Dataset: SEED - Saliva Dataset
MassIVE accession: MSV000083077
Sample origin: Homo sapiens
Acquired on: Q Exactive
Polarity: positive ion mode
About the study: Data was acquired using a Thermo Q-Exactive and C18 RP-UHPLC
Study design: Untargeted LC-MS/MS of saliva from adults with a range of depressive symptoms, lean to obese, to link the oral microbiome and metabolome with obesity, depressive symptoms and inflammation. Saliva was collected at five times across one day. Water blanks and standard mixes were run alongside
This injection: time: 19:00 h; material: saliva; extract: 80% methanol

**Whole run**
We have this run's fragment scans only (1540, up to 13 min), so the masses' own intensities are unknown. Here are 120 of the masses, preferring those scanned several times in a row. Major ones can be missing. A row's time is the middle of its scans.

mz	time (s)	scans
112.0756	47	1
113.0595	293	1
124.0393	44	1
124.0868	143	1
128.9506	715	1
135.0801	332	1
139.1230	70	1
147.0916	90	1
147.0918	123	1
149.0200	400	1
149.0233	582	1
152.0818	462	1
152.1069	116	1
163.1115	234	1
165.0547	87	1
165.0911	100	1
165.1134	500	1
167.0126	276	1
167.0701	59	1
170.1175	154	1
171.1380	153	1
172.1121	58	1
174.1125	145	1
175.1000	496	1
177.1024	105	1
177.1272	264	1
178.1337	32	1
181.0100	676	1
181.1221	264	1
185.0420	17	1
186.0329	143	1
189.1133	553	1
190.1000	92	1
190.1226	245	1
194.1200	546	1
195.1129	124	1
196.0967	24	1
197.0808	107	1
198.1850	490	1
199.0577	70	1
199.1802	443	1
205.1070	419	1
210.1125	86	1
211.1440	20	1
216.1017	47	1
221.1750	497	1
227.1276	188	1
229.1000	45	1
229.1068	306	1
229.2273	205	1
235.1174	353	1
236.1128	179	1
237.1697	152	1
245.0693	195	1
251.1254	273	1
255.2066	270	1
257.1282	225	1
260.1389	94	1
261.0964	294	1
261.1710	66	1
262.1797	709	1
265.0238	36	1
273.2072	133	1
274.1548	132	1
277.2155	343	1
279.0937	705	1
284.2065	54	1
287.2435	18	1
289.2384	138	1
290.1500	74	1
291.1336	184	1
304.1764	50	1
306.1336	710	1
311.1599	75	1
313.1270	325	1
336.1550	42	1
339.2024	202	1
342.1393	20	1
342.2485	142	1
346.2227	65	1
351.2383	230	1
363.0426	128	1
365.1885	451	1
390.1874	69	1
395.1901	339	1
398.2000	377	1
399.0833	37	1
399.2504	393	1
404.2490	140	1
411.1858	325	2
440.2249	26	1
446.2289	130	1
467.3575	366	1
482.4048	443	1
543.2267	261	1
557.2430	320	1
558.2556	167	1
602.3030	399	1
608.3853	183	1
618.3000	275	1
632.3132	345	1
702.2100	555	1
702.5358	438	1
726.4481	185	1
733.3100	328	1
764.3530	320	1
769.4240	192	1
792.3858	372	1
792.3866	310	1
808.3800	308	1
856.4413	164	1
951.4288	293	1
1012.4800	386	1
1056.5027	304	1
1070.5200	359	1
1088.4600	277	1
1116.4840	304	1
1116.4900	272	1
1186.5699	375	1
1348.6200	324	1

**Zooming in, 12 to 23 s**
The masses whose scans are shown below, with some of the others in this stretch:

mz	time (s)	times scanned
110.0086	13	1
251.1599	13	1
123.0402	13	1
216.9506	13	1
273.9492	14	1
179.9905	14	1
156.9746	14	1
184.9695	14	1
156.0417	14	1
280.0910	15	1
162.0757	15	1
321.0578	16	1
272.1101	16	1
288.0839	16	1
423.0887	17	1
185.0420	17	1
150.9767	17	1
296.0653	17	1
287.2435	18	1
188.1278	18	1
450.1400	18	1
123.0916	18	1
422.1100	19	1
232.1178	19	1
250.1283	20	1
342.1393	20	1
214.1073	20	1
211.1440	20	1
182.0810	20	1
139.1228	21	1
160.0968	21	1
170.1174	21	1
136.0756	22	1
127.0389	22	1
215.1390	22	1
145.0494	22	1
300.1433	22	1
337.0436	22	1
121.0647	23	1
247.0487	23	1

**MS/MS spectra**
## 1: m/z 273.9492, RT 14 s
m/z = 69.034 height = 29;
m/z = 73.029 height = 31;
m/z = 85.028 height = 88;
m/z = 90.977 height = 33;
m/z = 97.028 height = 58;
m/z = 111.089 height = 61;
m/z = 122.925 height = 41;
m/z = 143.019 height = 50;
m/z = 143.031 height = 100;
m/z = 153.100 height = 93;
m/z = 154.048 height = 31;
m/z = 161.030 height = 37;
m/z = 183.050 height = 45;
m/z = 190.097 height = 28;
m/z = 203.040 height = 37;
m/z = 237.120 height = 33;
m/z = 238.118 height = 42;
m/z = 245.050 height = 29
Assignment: Likely inorganic or metal-containing ion. A better scan would help confirm this. Estimated probability 0.78.

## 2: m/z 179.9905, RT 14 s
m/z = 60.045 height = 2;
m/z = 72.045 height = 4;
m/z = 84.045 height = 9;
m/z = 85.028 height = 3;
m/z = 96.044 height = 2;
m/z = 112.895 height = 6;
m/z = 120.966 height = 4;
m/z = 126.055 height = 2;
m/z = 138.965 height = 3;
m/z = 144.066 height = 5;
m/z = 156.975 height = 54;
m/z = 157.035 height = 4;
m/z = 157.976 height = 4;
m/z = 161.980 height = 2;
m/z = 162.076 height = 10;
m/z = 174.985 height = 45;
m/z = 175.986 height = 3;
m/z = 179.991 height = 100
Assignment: Likely inorganic or metal-containing ion. A better scan would help confirm this. Estimated probability 0.78.

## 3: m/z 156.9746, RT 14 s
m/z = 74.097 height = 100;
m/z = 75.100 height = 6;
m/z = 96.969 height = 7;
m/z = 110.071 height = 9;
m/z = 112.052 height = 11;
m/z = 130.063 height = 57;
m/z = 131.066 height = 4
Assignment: Unassigned.

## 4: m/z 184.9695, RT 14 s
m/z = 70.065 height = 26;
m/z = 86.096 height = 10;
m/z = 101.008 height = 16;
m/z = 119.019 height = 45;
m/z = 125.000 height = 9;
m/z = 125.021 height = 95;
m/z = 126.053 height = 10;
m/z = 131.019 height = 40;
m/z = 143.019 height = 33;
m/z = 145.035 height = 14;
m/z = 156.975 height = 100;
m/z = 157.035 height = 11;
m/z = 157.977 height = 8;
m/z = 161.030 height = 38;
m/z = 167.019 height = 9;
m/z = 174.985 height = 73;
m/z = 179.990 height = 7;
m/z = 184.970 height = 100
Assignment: Losses from the precursor: CO to 156.975.

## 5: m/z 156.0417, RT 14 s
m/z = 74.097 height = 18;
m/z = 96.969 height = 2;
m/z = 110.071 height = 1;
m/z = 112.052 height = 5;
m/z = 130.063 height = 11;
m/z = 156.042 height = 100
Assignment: Likely inorganic or metal-containing ion. A better scan would help confirm this. Estimated probability 0.69.

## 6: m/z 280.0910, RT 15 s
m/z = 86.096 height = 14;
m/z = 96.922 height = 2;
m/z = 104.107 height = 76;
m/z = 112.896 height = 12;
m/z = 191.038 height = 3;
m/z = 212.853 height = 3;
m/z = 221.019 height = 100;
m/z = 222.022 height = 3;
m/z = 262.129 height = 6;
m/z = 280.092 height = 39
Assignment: Best structure, with high confidence: Glycero-3-phosphocholine, C[N+](C)(C)CCOP(=O)([O-])OCC(O)CO (C8H20NO6P, [M+Na]+). Estimated probability 0.97. Class: Glycerophospholipids.
Chance of each structure for C8H20NO6P [M+Na]+:
Glycero-3-phosphocholine, C[N+](C)(C)CCOP(=O)([O-])OCC(O)CO 97%
other 3%
Assigned peaks:
86.096 C5H12N+
104.107 C5H14NO+ choline
221.019 C5H11NaO6P+
280.092 C8H20NNaO6P+ precursor

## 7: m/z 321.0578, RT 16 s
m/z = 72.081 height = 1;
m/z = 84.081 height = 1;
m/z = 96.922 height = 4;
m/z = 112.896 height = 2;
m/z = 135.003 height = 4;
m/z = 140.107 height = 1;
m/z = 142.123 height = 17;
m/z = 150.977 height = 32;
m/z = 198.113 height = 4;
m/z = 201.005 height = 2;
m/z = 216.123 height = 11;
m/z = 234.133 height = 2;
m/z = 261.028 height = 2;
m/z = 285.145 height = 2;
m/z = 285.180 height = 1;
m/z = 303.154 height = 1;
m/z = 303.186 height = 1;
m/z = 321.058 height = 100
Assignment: Likely inorganic or metal-containing ion. A better scan would help confirm this. Estimated probability 0.78.

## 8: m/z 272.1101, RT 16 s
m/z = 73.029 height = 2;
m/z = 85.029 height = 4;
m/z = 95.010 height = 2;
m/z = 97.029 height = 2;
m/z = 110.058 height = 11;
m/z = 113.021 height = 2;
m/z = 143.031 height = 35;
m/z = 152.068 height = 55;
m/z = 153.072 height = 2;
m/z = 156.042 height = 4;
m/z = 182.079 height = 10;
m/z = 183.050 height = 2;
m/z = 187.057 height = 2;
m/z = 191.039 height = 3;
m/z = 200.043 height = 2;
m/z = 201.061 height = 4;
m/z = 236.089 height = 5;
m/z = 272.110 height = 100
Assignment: C10H19NNaO6+; most likely C10H19NO6 as [M+Na]+. No structure assigned. Estimated probability 0.91. Class: Organooxygen compounds.
Chance of each structure for C10H19NO6 [M+Na]+:
CC(=O)C(C)NC(C=O)C(O)C(O)C(O)CO (in silico) 12%
CC(C)C(=O)NC(C=O)C(O)C(O)C(O)CO 8%
CCCC(=O)NC(C=O)C(O)C(O)C(O)CO 4%
other 76%
Assigned peaks:
85.029 C4H5O2+
110.058 C4H9NNaO+
143.031 C4H8NaO4+
152.068 C6H11NNaO2+
182.079 C7H13NNaO3+
272.110 C10H19NNaO6+ precursor

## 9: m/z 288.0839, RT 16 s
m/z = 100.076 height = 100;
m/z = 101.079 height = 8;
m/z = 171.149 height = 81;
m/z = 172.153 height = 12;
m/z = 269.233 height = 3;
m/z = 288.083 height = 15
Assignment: Elutes with scan 8, and together they fit one molecule, C10H19NO6, as [M+Na]+ there and [M+K]+ here. Going by this scan only: By mass alone: 100.076 C5H10NO+.

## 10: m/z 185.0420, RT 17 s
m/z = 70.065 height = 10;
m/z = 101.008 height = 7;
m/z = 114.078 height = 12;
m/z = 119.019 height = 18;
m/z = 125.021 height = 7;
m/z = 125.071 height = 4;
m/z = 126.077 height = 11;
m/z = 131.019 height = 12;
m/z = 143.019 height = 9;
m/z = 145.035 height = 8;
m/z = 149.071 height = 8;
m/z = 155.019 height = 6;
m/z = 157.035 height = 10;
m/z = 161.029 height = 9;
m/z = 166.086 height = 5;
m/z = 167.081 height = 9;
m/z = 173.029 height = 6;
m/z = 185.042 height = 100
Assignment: Ion formula C4H5N6O3+; adduct and structure open. Possibly formed in the source.

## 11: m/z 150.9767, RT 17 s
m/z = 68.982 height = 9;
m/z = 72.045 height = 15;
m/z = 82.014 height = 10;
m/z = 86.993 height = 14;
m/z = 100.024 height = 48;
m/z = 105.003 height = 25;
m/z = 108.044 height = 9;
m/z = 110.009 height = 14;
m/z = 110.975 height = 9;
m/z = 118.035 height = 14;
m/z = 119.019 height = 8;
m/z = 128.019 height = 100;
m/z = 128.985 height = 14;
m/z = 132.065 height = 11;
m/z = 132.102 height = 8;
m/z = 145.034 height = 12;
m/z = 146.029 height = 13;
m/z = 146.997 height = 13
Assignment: No confident match or formula.

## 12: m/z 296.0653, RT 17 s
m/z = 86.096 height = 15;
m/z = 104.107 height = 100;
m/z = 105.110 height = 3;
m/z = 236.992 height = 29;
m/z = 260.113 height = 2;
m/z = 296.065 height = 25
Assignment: Comes out with scan 6, and the two masses fit one molecule, C8H20NO6P, as [M+Na]+ there and [M+K]+ here. Best structure, with high confidence: Glycero-3-phosphocholine, C[N+](C)(C)CCOP(=O)([O-])OCC(O)CO (C8H20NO6P, [M+K]+). Estimated probability 0.95. Class: Glycerophospholipids.
Chance of each structure for C8H20NO6P [M+K]+:
Glycero-3-phosphocholine, C[N+](C)(C)CCOP(=O)([O-])OCC(O)CO 95%
other 5%
Assigned peaks:
86.096 C5H12N+
104.107 C5H14NO+ choline
236.992 C5H11KO6P+
296.065 C8H20KNO6P+ precursor

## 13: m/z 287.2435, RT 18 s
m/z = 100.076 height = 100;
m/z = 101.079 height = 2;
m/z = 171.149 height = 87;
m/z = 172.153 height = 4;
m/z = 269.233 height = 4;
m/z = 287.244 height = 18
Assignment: [M+H]+ of C14H30N4O2, probably N1,N12-Diacetylspermine, CC(=O)NCCCNCCCCNCCCNC(C)=O. Estimated probability 0.73. Class: Carboximidic acids and derivatives.
Chance of each structure for C14H30N4O2 [M+H]+:
N1,N12-Diacetylspermine, CC(=O)NCCCNCCCCNCCCNC(C)=O 73%
other 27%
Assigned peaks:
100.076 C5H10NO+
171.149 C9H19N2O+
269.233 C14H29N4O+
287.244 C14H31N4O2+ precursor

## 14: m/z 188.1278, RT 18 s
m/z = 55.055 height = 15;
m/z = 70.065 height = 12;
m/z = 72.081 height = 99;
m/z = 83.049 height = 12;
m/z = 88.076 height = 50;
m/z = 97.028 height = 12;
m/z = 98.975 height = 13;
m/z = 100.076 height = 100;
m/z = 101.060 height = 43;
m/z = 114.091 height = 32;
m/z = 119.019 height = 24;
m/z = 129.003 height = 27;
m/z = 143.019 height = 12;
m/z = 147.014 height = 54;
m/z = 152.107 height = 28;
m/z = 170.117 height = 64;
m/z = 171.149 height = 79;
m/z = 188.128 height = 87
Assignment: C9H18NO3+; most likely C9H17NO3 as [M+H]+. No structure assigned. Estimated probability 0.71.
Assigned peaks:
55.055 C4H7+
70.065 C4H8N+
72.081 C4H10N+
83.049 C5H7O+
88.076 C4H10NO+
97.028 C5H5O2+
100.076 C5H10NO+
101.060 C5H9O2+
114.091 C6H12NO+
152.107 C9H14NO+
170.117 C9H16NO2+
188.128 C9H18NO3+ precursor

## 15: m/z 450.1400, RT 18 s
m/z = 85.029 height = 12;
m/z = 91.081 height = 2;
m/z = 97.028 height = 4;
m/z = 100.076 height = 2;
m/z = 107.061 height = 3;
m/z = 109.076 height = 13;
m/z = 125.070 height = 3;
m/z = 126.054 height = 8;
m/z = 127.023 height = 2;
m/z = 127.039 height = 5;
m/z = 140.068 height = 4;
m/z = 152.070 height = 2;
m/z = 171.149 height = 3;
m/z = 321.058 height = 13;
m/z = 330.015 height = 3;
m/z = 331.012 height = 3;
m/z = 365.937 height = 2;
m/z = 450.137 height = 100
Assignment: By mass alone: 152.070 C8H10NO2+, 127.039 C6H7O3+, 109.076 C6H9N2+, 107.061 C6H7N2+, 100.076 C5H10NO+, 97.028 C5H5O2+, 85.029 C4H5O2+.

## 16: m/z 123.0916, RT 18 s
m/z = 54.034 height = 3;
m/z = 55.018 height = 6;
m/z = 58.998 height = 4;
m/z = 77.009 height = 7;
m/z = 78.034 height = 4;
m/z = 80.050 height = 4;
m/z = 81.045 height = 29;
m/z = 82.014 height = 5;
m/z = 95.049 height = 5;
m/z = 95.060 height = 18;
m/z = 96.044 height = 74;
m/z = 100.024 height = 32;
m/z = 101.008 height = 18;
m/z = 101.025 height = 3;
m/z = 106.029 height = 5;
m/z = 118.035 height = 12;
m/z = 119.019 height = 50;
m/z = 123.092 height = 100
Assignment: C7H11N2+; most likely C7H10N2 as [M+H]+. No structure assigned.

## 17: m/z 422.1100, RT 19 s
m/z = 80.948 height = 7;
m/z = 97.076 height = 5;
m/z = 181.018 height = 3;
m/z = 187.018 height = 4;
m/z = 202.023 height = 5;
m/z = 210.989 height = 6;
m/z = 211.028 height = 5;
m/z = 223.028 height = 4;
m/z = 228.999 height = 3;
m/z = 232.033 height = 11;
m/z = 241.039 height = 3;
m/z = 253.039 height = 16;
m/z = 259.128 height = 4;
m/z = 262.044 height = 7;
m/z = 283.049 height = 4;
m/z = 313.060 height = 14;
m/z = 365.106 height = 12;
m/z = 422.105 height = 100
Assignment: By mass alone: 97.076 C5H9N2+.

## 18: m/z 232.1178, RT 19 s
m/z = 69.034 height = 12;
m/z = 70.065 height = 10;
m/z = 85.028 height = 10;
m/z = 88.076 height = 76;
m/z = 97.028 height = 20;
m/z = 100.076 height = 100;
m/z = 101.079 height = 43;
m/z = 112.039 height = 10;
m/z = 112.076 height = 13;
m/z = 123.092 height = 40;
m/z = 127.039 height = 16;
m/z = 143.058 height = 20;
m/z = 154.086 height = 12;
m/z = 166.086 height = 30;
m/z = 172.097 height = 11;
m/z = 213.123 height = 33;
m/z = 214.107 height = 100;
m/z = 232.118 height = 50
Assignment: Ion formula C10H18NO5+; adduct and structure open. Estimated probability 1.00.
Assigned peaks:
69.034 C4H5O+
70.065 C4H8N+
85.028 C4H5O2+
88.076 C4H10NO+
97.028 C5H5O2+
100.076 C5H10NO+
112.039 C5H6NO2+
112.076 C6H10NO+
127.039 C6H7O3+
154.086 C8H12NO2+
166.086 C9H12NO2+
172.097 C8H14NO3+
214.107 C10H16NO4+
232.118 C10H18NO5+ precursor

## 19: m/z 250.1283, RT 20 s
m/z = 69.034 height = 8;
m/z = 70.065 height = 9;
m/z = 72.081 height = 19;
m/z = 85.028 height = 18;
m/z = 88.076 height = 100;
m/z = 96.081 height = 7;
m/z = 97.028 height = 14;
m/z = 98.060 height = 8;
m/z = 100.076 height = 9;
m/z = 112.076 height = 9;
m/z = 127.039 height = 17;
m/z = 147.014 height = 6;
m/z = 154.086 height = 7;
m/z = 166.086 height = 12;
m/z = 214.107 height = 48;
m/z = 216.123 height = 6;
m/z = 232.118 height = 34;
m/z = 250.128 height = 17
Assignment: Comes out with scan 8, and together they fit one molecule, C10H19NO6, as [M+Na]+ there and [M+H]+ here. So this ion is probably C10H20NO6+.
Chance of each structure for C10H19NO6 [M+H]+:
CC(=O)C(C)NC(C=O)C(O)C(O)C(O)CO (in silico) 15%
other 85%
Assigned peaks:
69.034 C4H5O+
70.065 C4H8N+
72.081 C4H10N+
85.028 C4H5O2+
88.076 C4H10NO+
96.081 C6H10N+
97.028 C5H5O2+
98.060 C5H8NO+
100.076 C5H10NO+
112.076 C6H10NO+
127.039 C6H7O3+
154.086 C8H12NO2+
166.086 C9H12NO2+
214.107 C10H16NO4+
232.118 C10H18NO5+
250.128 C10H20NO6+ precursor

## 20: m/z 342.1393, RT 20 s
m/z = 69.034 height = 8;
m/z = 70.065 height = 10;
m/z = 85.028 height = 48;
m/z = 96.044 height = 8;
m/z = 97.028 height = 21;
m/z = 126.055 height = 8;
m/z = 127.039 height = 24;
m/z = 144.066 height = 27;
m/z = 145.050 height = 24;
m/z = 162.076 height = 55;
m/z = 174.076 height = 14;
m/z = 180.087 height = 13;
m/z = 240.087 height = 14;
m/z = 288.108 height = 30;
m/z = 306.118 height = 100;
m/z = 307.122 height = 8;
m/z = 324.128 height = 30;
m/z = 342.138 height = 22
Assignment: C12H24NO10+; most likely C12H23NO10 as [M+H]+. No structure assigned. Estimated probability 0.98.
Assigned peaks:
69.034 C4H5O+
70.065 C4H8N+
85.028 C4H5O2+
96.044 C5H6NO+
97.028 C5H5O2+
126.055 C6H8NO2+
127.039 C6H7O3+
144.066 C6H10NO3+
145.050 C6H9O4+
162.076 C6H12NO4+
174.076 C7H12NO4+
180.087 C6H14NO5+
240.087 C11H14NO5+
288.108 C12H18NO7+
306.118 C12H20NO8+
324.128 C12H22NO9+
342.138 C12H24NO10+ precursor

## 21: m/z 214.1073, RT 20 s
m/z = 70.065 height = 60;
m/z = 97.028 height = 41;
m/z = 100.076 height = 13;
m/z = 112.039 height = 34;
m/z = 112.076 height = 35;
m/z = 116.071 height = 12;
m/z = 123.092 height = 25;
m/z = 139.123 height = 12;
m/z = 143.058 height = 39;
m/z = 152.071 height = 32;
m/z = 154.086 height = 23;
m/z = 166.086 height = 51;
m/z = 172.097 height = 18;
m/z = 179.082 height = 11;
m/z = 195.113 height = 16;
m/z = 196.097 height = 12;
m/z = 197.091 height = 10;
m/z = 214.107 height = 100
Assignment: C10H16NO4+; most likely C10H15NO4 as [M+H]+. No structure assigned. Estimated probability 0.84.
Chance of each structure for C10H15NO4 [M+H]+:
CC(=O)C=CC(=O)NC(C(=O)O)C(C)C (in silico) 11%
2-(2,3-dihydrofuran-4-carbonylamino)-3-methylbutanoic acid, CC(C)C(NC(=O)C1=COCC1)C(=O)O 4%
other 85%
Assigned peaks:
70.065 C4H8N+
97.028 C5H5O2+
100.076 C5H10NO+
112.039 C5H6NO2+
112.076 C6H10NO+
116.071 C5H10NO2+
152.071 C8H10NO2+
154.086 C8H12NO2+
166.086 C9H12NO2+
172.097 C8H14NO3+
196.097 C10H14NO3+
214.107 C10H16NO4+ precursor

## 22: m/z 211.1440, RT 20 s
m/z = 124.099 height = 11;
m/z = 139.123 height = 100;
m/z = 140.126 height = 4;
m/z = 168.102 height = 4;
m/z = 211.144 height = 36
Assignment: C11H19N2O2+; most likely C11H18N2O2 as [M+H]+. No structure assigned. Estimated probability 0.87.
Assigned peaks:
139.123 C8H15N2+
168.102 C9H14NO2+
211.144 C11H19N2O2+ precursor

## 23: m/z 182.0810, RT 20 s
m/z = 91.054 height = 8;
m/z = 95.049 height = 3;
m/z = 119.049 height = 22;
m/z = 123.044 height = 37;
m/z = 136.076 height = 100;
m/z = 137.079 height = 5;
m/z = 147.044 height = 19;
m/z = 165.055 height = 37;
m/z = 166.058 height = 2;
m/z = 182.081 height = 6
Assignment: Neutral formula C9H11NO3 ([M+H]+); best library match Tyrosine, SMILES c1cc(CC(N)C(=O)O)ccc1O. No standard was run, so an isomer is possible. (Organic acids and derivatives > Carboxylic acids and derivatives).
Assigned peaks:
91.054 C7H7+
95.049 C6H7O+
119.049 C8H7O+
123.044 C7H7O2+
136.076 C8H10NO+
147.044 C9H7O2+
165.055 C9H9O3+
182.081 C9H12NO3+ precursor

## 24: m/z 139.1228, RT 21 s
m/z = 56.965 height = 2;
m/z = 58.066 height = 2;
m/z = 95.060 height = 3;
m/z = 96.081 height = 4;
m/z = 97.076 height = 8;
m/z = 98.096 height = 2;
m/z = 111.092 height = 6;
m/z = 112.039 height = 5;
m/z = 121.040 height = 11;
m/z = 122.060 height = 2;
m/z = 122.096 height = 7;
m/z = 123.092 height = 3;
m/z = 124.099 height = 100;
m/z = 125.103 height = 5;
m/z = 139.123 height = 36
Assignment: C8H15N2+; most likely C8H14N2 as [M+H]+. No structure assigned. Estimated probability 0.95.
Chance of each structure for C8H14N2 [M+H]+:
2,3,5,6-tetramethyl-1,2-dihydropyrazine, CC1=NC(C)=C(C)NC1C 6%
5-methyl-6-propan-2-yl-2,3-dihydropyrazine, CC1=NCCN=C1C(C)C 6%
5,6,7-trimethyl-2,3-dihydro-1H-1,4-diazepine, CC1=NCCNC(C)=C1C 3%
other 85%
Assigned peaks:
96.081 C6H10N+
97.076 C5H9N2+
111.092 C6H11N2+
122.096 C8H12N+
139.123 C8H15N2+ precursor

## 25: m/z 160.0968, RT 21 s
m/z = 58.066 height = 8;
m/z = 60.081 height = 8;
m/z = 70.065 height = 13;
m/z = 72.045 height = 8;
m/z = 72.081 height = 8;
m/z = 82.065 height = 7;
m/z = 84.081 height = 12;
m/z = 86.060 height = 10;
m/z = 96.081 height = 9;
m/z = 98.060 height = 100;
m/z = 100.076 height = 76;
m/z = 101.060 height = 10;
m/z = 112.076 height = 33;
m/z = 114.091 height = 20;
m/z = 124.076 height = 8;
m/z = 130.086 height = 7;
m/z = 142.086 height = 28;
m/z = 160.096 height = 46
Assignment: Ion formula C7H14NO3+; adduct and structure open. Estimated probability 0.99.
Assigned peaks:
58.066 C3H8N+
60.081 C3H10N+
70.065 C4H8N+
72.045 C3H6NO+
72.081 C4H10N+
82.065 C5H8N+
84.081 C5H10N+
86.060 C4H8NO+
96.081 C6H10N+
98.060 C5H8NO+
100.076 C5H10NO+
101.060 C5H9O2+
112.076 C6H10NO+
114.091 C6H12NO+
124.076 C7H10NO+
130.086 C6H12NO2+
142.086 C7H12NO2+
160.096 C7H14NO3+ precursor

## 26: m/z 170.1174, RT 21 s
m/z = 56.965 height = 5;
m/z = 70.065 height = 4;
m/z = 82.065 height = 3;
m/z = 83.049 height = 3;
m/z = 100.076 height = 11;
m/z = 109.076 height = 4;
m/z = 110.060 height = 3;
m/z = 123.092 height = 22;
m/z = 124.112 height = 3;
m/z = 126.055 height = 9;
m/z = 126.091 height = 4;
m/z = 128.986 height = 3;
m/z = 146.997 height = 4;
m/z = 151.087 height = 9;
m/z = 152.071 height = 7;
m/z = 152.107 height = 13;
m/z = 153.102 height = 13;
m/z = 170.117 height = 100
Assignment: Appears at about the same time as scan 14, and together they fit one molecule, C9H17NO3, as [M+H]+ there and [M+H-H2O]+ here. The ion is then C9H16NO2+.

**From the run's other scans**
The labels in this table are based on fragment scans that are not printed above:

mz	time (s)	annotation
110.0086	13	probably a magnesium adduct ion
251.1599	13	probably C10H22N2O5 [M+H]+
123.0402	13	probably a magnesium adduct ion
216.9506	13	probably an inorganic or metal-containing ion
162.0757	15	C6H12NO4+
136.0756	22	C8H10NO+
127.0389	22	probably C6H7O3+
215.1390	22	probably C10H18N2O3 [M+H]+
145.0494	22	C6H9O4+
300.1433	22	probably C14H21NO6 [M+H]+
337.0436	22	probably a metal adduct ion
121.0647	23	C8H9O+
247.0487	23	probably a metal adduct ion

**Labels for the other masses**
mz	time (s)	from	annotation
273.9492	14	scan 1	probably an inorganic or metal-containing ion
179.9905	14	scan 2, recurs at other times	probably an inorganic or metal-containing ion (perhaps background, or a peak's tail)
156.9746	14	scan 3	unlabelled
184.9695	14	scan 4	unlabelled
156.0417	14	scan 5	probably an inorganic or metal-containing ion
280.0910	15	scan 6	Glycero-3-phosphocholine, C8H20NO6P [M+Na]+
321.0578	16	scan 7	probably an inorganic or metal-containing ion
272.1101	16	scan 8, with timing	probably [M+Na]+ of the molecule that gives 250.1283 (C10H19NO6)
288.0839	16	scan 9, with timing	probably [M+K]+ of the molecule that gives 250.1283 (C10H19NO6)
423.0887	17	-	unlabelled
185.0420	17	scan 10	probably C4H5N6O3+
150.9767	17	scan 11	unlabelled
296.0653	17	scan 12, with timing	probably [M+K]+ of the molecule that gives 280.0910 (Glycero-3-phosphocholine)
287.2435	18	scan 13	likely N1,N12-Diacetylspermine, C14H30N4O2 [M+H]+
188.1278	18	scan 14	probably C9H17NO3 [M+H]+
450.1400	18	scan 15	unlabelled
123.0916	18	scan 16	probably C7H10N2 [M+H]+
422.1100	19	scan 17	unlabelled
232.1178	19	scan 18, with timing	probably [M+H-H2O]+ of the molecule that gives 250.1283 (C10H19NO6)
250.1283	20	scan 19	probably C10H19NO6 [M+H]+
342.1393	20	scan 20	probably C12H23NO10 [M+H]+
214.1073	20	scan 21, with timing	probably [M+H-2H2O]+ of the molecule that gives 250.1283 (C10H19NO6)
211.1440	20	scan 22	probably C11H18N2O2 [M+H]+
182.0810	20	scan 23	putatively Tyrosine, C9H11NO3 [M+H]+
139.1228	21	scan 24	probably C8H14N2 [M+H]+
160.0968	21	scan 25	C7H14NO3+
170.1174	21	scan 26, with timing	probably [M+H-H2O]+ of the molecule that gives 188.1278 (C9H17NO3)

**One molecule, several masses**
- At 15 s, 2 masses probably come from one molecule, Glycero-3-phosphocholine (C8H20NO6P): 280.0910 [M+Na]+ and 296.0653 [M+K]+.
- At 18 s, 2 masses probably come from one molecule, C9H17NO3: 188.1278 [M+H]+ and 170.1174 [M+H-H2O]+.
- At 20 s, 5 masses probably come from one molecule, C10H19NO6: 250.1283 [M+H]+, 272.1101 [M+Na]+, 288.0839 [M+K]+, 232.1178 [M+H-H2O]+ and 214.1073 [M+H-2H2O]+.